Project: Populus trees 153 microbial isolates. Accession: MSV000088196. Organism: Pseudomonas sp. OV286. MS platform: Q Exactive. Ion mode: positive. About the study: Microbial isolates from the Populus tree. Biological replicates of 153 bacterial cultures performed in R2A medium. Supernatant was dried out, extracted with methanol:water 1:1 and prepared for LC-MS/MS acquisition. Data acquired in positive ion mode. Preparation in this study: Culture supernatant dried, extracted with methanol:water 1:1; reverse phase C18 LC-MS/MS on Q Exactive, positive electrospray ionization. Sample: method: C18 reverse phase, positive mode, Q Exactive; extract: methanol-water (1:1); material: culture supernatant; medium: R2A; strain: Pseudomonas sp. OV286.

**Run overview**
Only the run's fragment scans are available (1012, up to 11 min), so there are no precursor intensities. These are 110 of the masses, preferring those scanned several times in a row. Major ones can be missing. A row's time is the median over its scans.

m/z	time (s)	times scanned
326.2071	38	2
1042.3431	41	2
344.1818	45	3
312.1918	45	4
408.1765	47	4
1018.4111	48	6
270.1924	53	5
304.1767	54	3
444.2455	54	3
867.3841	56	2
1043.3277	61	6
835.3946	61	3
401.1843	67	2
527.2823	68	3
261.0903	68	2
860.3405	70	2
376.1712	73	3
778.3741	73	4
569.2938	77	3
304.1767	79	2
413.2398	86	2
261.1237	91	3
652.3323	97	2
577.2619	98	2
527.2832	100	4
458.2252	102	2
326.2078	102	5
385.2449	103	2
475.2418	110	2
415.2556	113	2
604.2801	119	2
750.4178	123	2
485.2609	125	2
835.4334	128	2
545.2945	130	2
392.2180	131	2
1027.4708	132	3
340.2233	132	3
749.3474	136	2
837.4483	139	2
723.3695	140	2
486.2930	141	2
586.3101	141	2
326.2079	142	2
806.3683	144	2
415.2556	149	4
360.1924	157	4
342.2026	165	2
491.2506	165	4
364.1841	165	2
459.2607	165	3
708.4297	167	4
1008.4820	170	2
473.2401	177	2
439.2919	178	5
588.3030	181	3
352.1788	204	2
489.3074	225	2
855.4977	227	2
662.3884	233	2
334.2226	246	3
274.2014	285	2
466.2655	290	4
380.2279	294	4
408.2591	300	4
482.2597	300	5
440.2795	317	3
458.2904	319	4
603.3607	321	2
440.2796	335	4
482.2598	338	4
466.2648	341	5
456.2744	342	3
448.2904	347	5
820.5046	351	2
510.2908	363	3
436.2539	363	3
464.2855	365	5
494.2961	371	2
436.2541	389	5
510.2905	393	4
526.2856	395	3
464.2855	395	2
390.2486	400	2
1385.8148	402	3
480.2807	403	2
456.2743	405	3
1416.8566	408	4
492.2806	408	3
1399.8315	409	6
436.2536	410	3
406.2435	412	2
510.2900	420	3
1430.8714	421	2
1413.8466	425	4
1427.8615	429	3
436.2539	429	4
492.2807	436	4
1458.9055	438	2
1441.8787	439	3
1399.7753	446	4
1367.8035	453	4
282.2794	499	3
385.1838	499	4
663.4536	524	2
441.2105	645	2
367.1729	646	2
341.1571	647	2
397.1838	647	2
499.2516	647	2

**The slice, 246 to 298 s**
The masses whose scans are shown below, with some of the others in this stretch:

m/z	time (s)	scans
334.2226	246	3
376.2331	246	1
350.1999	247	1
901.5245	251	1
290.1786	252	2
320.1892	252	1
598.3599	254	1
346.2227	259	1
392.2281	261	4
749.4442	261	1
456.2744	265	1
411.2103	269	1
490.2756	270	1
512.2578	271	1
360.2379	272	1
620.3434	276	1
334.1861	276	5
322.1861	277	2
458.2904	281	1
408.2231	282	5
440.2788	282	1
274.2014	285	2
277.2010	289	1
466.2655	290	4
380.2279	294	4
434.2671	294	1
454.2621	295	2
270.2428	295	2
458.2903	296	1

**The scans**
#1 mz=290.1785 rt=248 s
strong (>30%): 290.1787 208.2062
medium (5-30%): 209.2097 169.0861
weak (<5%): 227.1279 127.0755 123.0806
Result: Tentative formulas, best first: C14H28NO3S+, score 0.53. The first would be C14H27NO3S as [M+H]+. Assuming C14H28NO3S+: fragment formulas: 208.2062 C14H26N+, 169.0861 C9H13O3+, 127.0755 C7H11O2+, 123.0806 C8H11O+.

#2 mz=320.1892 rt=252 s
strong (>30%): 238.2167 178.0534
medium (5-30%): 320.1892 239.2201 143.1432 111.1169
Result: Tentative formulas, best first: C15H30NO4S+, score 0.81. The first would be C15H29NO4S as [M+H]+. Assuming C15H30NO4S+: peaks explained: 238.2167 C15H28NO+, 178.0534 C6H12NO3S+, 143.1432 C9H19O+, 111.1169 C8H15+.

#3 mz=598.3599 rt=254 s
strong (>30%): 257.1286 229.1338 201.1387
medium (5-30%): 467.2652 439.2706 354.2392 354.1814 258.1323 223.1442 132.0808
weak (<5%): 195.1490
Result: Likely formula C32H47N5O6 ([M+H]+, ion C32H48N5O6+). Likely class: Carboxylic acids and derivatives.
Peaks: 132.0808 = C9H10N+ | 195.1490 = C11H19N2O+ | 201.1387 = C13H17N2+ | 223.1442 = C12H19N2O2+ | 229.1338 = C14H17N2O+ | 257.1286 = C15H17N2O2+ | 354.1814 = C20H24N3O3+ | 354.2392 = C18H32N3O4+ | 439.2706 = C25H35N4O3+ (loss of C7H13NO3) | 467.2652 = C26H35N4O4+ (loss of C6H13NO2)

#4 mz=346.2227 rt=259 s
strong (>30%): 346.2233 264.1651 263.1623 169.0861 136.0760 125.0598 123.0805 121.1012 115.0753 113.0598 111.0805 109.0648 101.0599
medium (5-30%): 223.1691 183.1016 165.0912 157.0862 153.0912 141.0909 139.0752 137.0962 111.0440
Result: Best ion formula, uncertain: C17H32NO6+. The call may need more than this one scan.
Peaks: 101.0599 = C5H9O2+ | 109.0648 = C7H9O+ | 111.0440 = C6H7O2+ | 111.0805 = C7H11O+ | 113.0598 = C6H9O2+ | 115.0753 = C6H11O2+ | 121.1012 = C9H13+ | 123.0805 = C8H11O+ | 125.0598 = C7H9O2+ | 137.0962 = C9H13O+ | 139.0752 = C8H11O2+ | 141.0909 = C8H13O2+ | 153.0912 = C9H13O2+ (loss of C8H19NO4) | 157.0862 = C8H13O3+ (loss of C9H19NO3) | 165.0912 = C10H13O2+ | 169.0861 = C9H13O3+ (loss of C8H19NO3) | 183.1016 = C10H15O3+ (loss of C7H17NO3) | 223.1691 = C14H23O2+ (loss of C3H9NO4) | 346.2233 = C17H32NO6+ precursor

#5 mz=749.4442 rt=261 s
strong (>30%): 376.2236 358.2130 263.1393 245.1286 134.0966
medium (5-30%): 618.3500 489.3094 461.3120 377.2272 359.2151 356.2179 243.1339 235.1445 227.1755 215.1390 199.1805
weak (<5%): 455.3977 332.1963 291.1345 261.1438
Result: Likely formula C37H60N6O10 ([M+H]+, ion C37H61N6O10+).
Peaks: 134.0966 = C9H12N+ | 199.1805 = C11H23N2O+ | 215.1390 = C10H19N2O3+ | 227.1755 = C12H23N2O2+ | 235.1445 = C13H19N2O2+ | 243.1339 = C11H19N2O4+ | 245.1286 = C14H17N2O2+ | 263.1393 = C14H19N2O3+ | 332.1963 = C18H26N3O3+ | 356.2179 = C17H30N3O5+ | 358.2130 = C20H28N3O3+ | 376.2236 = C20H30N3O4+ | 618.3500 = C31H48N5O8+ (loss of C6H13NO2)

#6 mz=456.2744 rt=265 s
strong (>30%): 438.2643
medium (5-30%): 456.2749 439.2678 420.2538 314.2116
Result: Ion formula C27H38NO5+; adduct and structure open.
Peaks: 314.2116 = C20H28NO2+ (loss of C7H10O3) | 420.2538 = C27H34NO3+ (loss of 2 H2O) | 438.2643 = C27H36NO4+ (loss of H2O) | 456.2749 = C27H38NO5+ precursor

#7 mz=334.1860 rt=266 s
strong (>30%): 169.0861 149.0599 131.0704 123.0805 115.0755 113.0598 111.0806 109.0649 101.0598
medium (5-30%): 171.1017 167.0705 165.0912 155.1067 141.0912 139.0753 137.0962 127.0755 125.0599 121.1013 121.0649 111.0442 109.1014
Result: Likely formula C15H24O7 ([M+NH4]+, ion C15H28NO7+).
Peaks: 101.0598 = C5H9O2+ | 109.0649 = C7H9O+ | 109.1014 = C8H13+ | 111.0442 = C6H7O2+ | 111.0806 = C7H11O+ | 113.0598 = C6H9O2+ | 115.0755 = C6H11O2+ | 121.0649 = C8H9O+ | 121.1013 = C9H13+ | 123.0805 = C8H11O+ | 125.0599 = C7H9O2+ | 127.0755 = C7H11O2+ | 131.0704 = C6H11O3+ | 137.0962 = C9H13O+ (loss of C6H15NO6) | 139.0753 = C8H11O2+ (loss of C7H17NO5) | 141.0912 = C8H13O2+ (loss of C7H15NO5) | 149.0599 = C9H9O2+ | 155.1067 = C9H15O2+ (loss of C6H13NO5) | 165.0912 = C10H13O2+ | 167.0705 = C9H11O3+ | 169.0861 = C9H13O3+ (loss of C6H15NO4) | 171.1017 = C9H15O3+ (loss of C6H13NO4)

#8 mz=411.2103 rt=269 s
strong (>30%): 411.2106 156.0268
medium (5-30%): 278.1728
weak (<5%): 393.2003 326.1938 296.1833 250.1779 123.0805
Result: Likely formula C18H32N2O7 ([M+Na]+, ion C18H32N2NaO7+).
Peaks: 123.0805 = C8H11O+ | 156.0268 = C4H7NNaO4+ | 250.1779 = C13H25NNaO2+ (loss of C5H7NO5) | 278.1728 = C14H25NNaO3+ (loss of C4H7NO4) | 296.1833 = C14H27NNaO4+ (loss of C4H5NO3) | 326.1938 = C15H29NNaO5+ (loss of C3H3NO2) | 393.2003 = C18H30N2NaO6+ (loss of H2O) | 411.2106 = C18H32N2NaO7+ precursor

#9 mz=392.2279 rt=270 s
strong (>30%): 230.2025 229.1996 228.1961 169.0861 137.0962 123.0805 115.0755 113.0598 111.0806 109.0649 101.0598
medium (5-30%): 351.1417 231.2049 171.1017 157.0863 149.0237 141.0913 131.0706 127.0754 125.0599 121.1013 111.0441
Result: Ion formula C18H34NO8+; adduct and structure open.
Peaks: 101.0598 = C5H9O2+ | 109.0649 = C7H9O+ | 111.0441 = C6H7O2+ | 111.0806 = C7H11O+ | 113.0598 = C6H9O2+ | 115.0755 = C6H11O2+ | 121.1013 = C9H13+ | 123.0805 = C8H11O+ | 125.0599 = C7H9O2+ | 127.0754 = C7H11O2+ | 131.0706 = C6H11O3+ | 137.0962 = C9H13O+ | 141.0913 = C8H13O2+ | 149.0237 = C8H5O3+ | 157.0863 = C8H13O3+ | 169.0861 = C9H13O3+ | 171.1017 = C9H15O3+ | 228.1961 = C13H26NO2+ (loss of C5H8O6) | 230.2025 = C17H26+•

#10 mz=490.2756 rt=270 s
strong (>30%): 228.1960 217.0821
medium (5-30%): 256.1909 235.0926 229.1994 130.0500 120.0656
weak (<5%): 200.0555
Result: Ion formula C22H40N3O9+; adduct and structure open.
Peaks: 120.0656 = C4H10NO3+ | 130.0500 = C5H8NO3+ | 200.0555 = C8H10NO5+ | 217.0821 = C8H13N2O5+ | 228.1960 = C13H26NO2+ | 235.0926 = C8H15N2O6+ | 256.1909 = C14H26NO3+

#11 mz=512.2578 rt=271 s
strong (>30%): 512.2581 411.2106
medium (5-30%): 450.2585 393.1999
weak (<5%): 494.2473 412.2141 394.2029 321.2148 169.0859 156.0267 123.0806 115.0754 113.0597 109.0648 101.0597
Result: Likely formula C22H39N3O9 ([M+Na]+, ion C22H39N3NaO9+).
Peaks: 101.0597 = C5H9O2+ | 109.0648 = C7H9O+ | 113.0597 = C6H9O2+ | 115.0754 = C6H11O2+ | 123.0806 = C8H11O+ | 156.0267 = C4H7NNaO4+ | 169.0859 = C9H13O3+ | 321.2148 = C16H30N2NaO3+ (loss of C6H9NO6) | 393.1999 = C18H30N2NaO6+ (loss of C4H9NO3) | 411.2106 = C18H32N2NaO7+ (loss of C4H7NO2) | 450.2585 = C21H37N3NaO6+ (loss of CH2O3) | 494.2473 = C22H37N3NaO8+ (loss of H2O) | 512.2581 = C22H39N3NaO9+ precursor

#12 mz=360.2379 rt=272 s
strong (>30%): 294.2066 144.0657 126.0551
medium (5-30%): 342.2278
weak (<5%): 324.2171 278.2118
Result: Ion formula C18H34NO6+; adduct and structure open.
Peaks: 126.0551 = C6H8NO2+ | 144.0657 = C6H10NO3+ | 278.2118 = C17H28NO2+ | 294.2066 = C17H28NO3+ | 324.2171 = C18H30NO4+ (loss of 2 H2O) | 342.2278 = C18H32NO5+ (loss of H2O)

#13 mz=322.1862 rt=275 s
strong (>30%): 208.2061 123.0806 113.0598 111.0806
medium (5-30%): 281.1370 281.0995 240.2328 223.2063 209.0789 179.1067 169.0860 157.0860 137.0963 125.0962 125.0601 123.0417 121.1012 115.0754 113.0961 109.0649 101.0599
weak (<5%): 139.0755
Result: Likely formula C14H24O7 ([M+NH4]+, ion C14H28NO7+).
Peaks: 101.0599 = C5H9O2+ | 109.0649 = C7H9O+ | 111.0806 = C7H11O+ | 113.0598 = C6H9O2+ | 113.0961 = C7H13O+ | 115.0754 = C6H11O2+ | 121.1012 = C9H13+ | 123.0806 = C8H11O+ | 125.0601 = C7H9O2+ | 125.0962 = C8H13O+ (loss of C6H15NO6) | 137.0963 = C9H13O+ | 139.0755 = C8H11O2+ | 157.0860 = C8H13O3+ (loss of C6H15NO4) | 169.0860 = C9H13O3+ | 179.1067 = C11H15O2+

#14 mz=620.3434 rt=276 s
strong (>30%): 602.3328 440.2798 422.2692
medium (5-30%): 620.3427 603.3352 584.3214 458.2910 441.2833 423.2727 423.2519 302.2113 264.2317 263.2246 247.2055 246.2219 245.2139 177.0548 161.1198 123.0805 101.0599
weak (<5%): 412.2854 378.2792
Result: Ion formula C33H50NO10+; adduct and structure open.
Peaks: 101.0599 = C5H9O2+ | 123.0805 = C8H11O+ | 177.0548 = C10H9O3+ | 245.2139 = C17H27N+• | 246.2219 = C17H28N+ | 247.2055 = C17H27O+ | 263.2246 = C17H29NO+• | 264.2317 = C17H30NO+ | 302.2113 = C19H28NO2+ | 378.2792 = C26H36NO+ | 412.2854 = C26H38NO3+ | 422.2692 = C27H36NO3+ (loss of C6H14O7) | 423.2519 = C27H35O4+ (loss of C6H15NO6) | 440.2798 = C27H38NO4+ (loss of C6H12O6) | 458.2910 = C27H40NO5+ (loss of C6H10O5) | 584.3214 = C33H46NO8+ (loss of 2 H2O) | 602.3328 = C33H48NO9+ (loss of H2O) | 620.3427 = C33H50NO10+ precursor

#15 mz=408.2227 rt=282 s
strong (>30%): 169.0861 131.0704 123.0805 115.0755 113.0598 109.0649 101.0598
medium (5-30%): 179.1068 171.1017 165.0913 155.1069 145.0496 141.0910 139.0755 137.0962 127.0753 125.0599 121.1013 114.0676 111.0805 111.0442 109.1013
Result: Likely formula C18H30O9 ([M+NH4]+, ion C18H34NO9+).
Peaks: 101.0598 = C5H9O2+ | 109.0649 = C7H9O+ | 109.1013 = C8H13+ | 111.0442 = C6H7O2+ | 111.0805 = C7H11O+ | 113.0598 = C6H9O2+ | 115.0755 = C6H11O2+ | 121.1013 = C9H13+ | 123.0805 = C8H11O+ | 125.0599 = C7H9O2+ | 127.0753 = C7H11O2+ | 131.0704 = C6H11O3+ | 137.0962 = C9H13O+ | 139.0755 = C8H11O2+ | 141.0910 = C8H13O2+ | 145.0496 = C6H9O4+ | 155.1069 = C9H15O2+ | 165.0913 = C10H13O2+ | 169.0861 = C9H13O3+ | 171.1017 = C9H15O3+ | 179.1068 = C11H15O2+

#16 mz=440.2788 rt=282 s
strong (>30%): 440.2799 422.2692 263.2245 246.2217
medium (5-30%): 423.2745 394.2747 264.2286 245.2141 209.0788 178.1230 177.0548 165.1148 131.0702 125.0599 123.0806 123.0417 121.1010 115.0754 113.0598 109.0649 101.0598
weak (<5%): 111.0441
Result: Best ion formula, uncertain: C27H38NO4+. This scan alone may not settle the call.
Peaks: 101.0598 = C5H9O2+ | 109.0649 = C7H9O+ | 111.0441 = C6H7O2+ | 113.0598 = C6H9O2+ | 115.0754 = C6H11O2+ | 121.1010 = C9H13+ | 123.0806 = C8H11O+ | 125.0599 = C7H9O2+ | 131.0702 = C6H11O3+ | 165.1148 = C10H15NO+• | 177.0548 = C10H9O3+ | 178.1230 = C11H16NO+ | 245.2141 = C17H27N+• | 246.2217 = C17H28N+ (loss of C10H10O4) | 263.2245 = C17H29NO+• | 394.2747 = C26H36NO2+ (loss of CH2O2) | 422.2692 = C27H36NO3+ (loss of H2O) | 440.2799 = C27H38NO4+ precursor

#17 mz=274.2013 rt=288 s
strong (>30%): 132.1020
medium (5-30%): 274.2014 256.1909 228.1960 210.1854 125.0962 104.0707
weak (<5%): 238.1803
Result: Likely formula C14H27NO4 ([M+H]+, ion C14H28NO4+). Likely class: Carboxylic acids and derivatives.
Peaks: 104.0707 = C4H10NO2+ (loss of C10H18O2) | 125.0962 = C8H13O+ (loss of C6H15NO3) | 132.1020 = C6H14NO2+ (loss of C8H14O2) | 210.1854 = C13H24NO+ (loss of CH2O2 + H2O) | 228.1960 = C13H26NO2+ (loss of CH2O2) | 238.1803 = C14H24NO2+ (loss of 2 H2O) | 256.1909 = C14H26NO3+ (loss of H2O) | 274.2014 = C14H28NO4+ precursor

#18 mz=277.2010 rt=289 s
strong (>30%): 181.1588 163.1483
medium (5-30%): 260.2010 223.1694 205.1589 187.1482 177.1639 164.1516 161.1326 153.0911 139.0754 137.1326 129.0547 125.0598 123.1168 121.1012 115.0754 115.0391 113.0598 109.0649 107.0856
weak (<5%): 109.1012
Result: Likely formula C14H28O5 ([M+H]+, ion C14H29O5+).
Peaks: 107.0856 = C8H11+ | 109.0649 = C7H9O+ | 109.1012 = C8H13+ | 113.0598 = C6H9O2+ | 115.0391 = C5H7O3+ | 115.0754 = C6H11O2+ (loss of C8H18O3) | 121.1012 = C9H13+ | 123.1168 = C9H15+ | 125.0598 = C7H9O2+ | 129.0547 = C6H9O3+ | 137.1326 = C10H17+ | 139.0754 = C8H11O2+ | 161.1326 = C12H17+ | 163.1483 = C12H19+ | 177.1639 = C13H21+ | 181.1588 = C12H21O+ | 187.1482 = C14H19+ | 205.1589 = C14H21O+ | 223.1694 = C14H23O2+ (loss of 3 H2O)

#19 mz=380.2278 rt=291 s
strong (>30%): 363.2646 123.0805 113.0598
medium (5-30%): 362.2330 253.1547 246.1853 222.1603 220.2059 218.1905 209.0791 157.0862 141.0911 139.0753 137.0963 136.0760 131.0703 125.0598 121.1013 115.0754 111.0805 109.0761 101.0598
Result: Likely formula C17H30O8 ([M+NH4]+, ion C17H34NO8+).
Peaks: 101.0598 = C5H9O2+ | 111.0805 = C7H11O+ | 113.0598 = C6H9O2+ | 115.0754 = C6H11O2+ | 121.1013 = C9H13+ | 123.0805 = C8H11O+ | 125.0598 = C7H9O2+ | 131.0703 = C6H11O3+ | 137.0963 = C9H13O+ | 139.0753 = C8H11O2+ | 141.0911 = C8H13O2+ | 157.0862 = C8H13O3+ | 218.1905 = C15H24N+ | 220.2059 = C15H26N+ | 246.1853 = C16H24NO+

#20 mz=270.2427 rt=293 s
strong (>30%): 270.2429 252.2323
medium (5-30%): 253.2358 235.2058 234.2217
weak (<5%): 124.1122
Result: Likely formula C16H31NO2 ([M+H]+, ion C16H32NO2+).
Candidates for C16H31NO2 [M+H]+, with the chance of each: CCCCCCCC1CC(O)CC2(CCCCN2)O1 (in silico), p=0.12 | not listed, p=0.88
Peaks: 124.1122 = C8H14N+ (loss of C8H18O2) | 234.2217 = C16H28N+ (loss of 2 H2O) | 235.2058 = C16H27O+ (loss of H2O + NH3) | 252.2323 = C16H30NO+ (loss of H2O) | 270.2429 = C16H32NO2+ precursor

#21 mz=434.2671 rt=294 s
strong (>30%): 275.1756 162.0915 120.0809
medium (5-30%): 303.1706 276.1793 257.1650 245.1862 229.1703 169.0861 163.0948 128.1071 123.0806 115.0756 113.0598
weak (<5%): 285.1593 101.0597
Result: Likely formula C23H35N3O5 ([M+H]+, ion C23H36N3O5+).
Peaks: 101.0597 = C5H9O2+ | 113.0598 = C6H9O2+ | 115.0756 = C6H11O2+ | 120.0809 = C8H10N+ | 123.0806 = C8H11O+ | 128.1071 = C7H14NO+ | 162.0915 = C10H12NO+ | 169.0861 = C9H13O3+ | 229.1703 = C15H21N2+ | 245.1862 = C12H25N2O3+ (loss of C11H11NO2) | 257.1650 = C16H21N2O+ (loss of C7H15NO4) | 275.1756 = C16H23N2O2+ (loss of C7H13NO3) | 285.1593 = C17H21N2O2+ (loss of C6H15NO3) | 303.1706 = C17H23N2O3+ (loss of C6H13NO2)

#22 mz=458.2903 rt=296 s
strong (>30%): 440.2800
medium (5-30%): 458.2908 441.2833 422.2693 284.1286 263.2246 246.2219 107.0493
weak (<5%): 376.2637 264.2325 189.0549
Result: Ion formula C27H40NO5+; adduct and structure open.
Peaks: 107.0493 = C7H7O+ | 189.0549 = C11H9O3+ | 246.2219 = C17H28N+ | 264.2325 = C17H30NO+ (loss of C10H10O4) | 284.1286 = C17H18NO3+ (loss of C10H22O2) | 376.2637 = C26H34NO+ | 422.2693 = C27H36NO3+ (loss of 2 H2O) | 440.2800 = C27H38NO4+ (loss of H2O) | 458.2908 = C27H40NO5+ precursor

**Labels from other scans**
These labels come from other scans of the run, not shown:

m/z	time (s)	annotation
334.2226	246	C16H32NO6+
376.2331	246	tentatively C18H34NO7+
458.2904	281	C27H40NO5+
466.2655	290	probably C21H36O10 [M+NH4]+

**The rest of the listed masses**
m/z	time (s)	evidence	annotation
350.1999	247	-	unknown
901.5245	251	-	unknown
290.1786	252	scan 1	unknown
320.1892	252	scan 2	unknown
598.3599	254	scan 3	probably C32H47N5O6 [M+H]+
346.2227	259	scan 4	tentatively C17H32NO6+
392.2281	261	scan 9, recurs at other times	C18H34NO8+ (perhaps background, or a peak's tail)
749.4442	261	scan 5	probably C37H60N6O10 [M+H]+
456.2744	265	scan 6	C27H38NO5+
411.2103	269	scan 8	probably C18H32N2O7 [M+Na]+
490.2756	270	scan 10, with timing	probably [M+H]+ of the molecule that gives 512.2578 (C22H39N3O9)
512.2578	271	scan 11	probably C22H39N3O9 [M+Na]+
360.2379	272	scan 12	C18H34NO6+
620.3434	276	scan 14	C33H50NO10+
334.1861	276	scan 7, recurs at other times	probably C15H24O7 [M+NH4]+ (perhaps background, or a peak's tail)
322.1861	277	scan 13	probably C14H24O7 [M+NH4]+
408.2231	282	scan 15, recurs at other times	probably C18H30O9 [M+NH4]+ (perhaps background, or a peak's tail)
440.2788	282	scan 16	tentatively C27H38NO4+
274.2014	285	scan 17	probably C14H27NO4 [M+H]+
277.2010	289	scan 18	probably C14H28O5 [M+H]+
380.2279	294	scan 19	probably C17H30O8 [M+NH4]+
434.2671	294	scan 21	probably C23H35N3O5 [M+H]+
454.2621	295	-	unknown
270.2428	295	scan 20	probably C16H31NO2 [M+H]+
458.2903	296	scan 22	C27H40NO5+

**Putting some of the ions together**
- At 271 s, 2 masses probably come from one molecule, C22H39N3O9: 512.2578 [M+Na]+ and 490.2756 [M+H]+.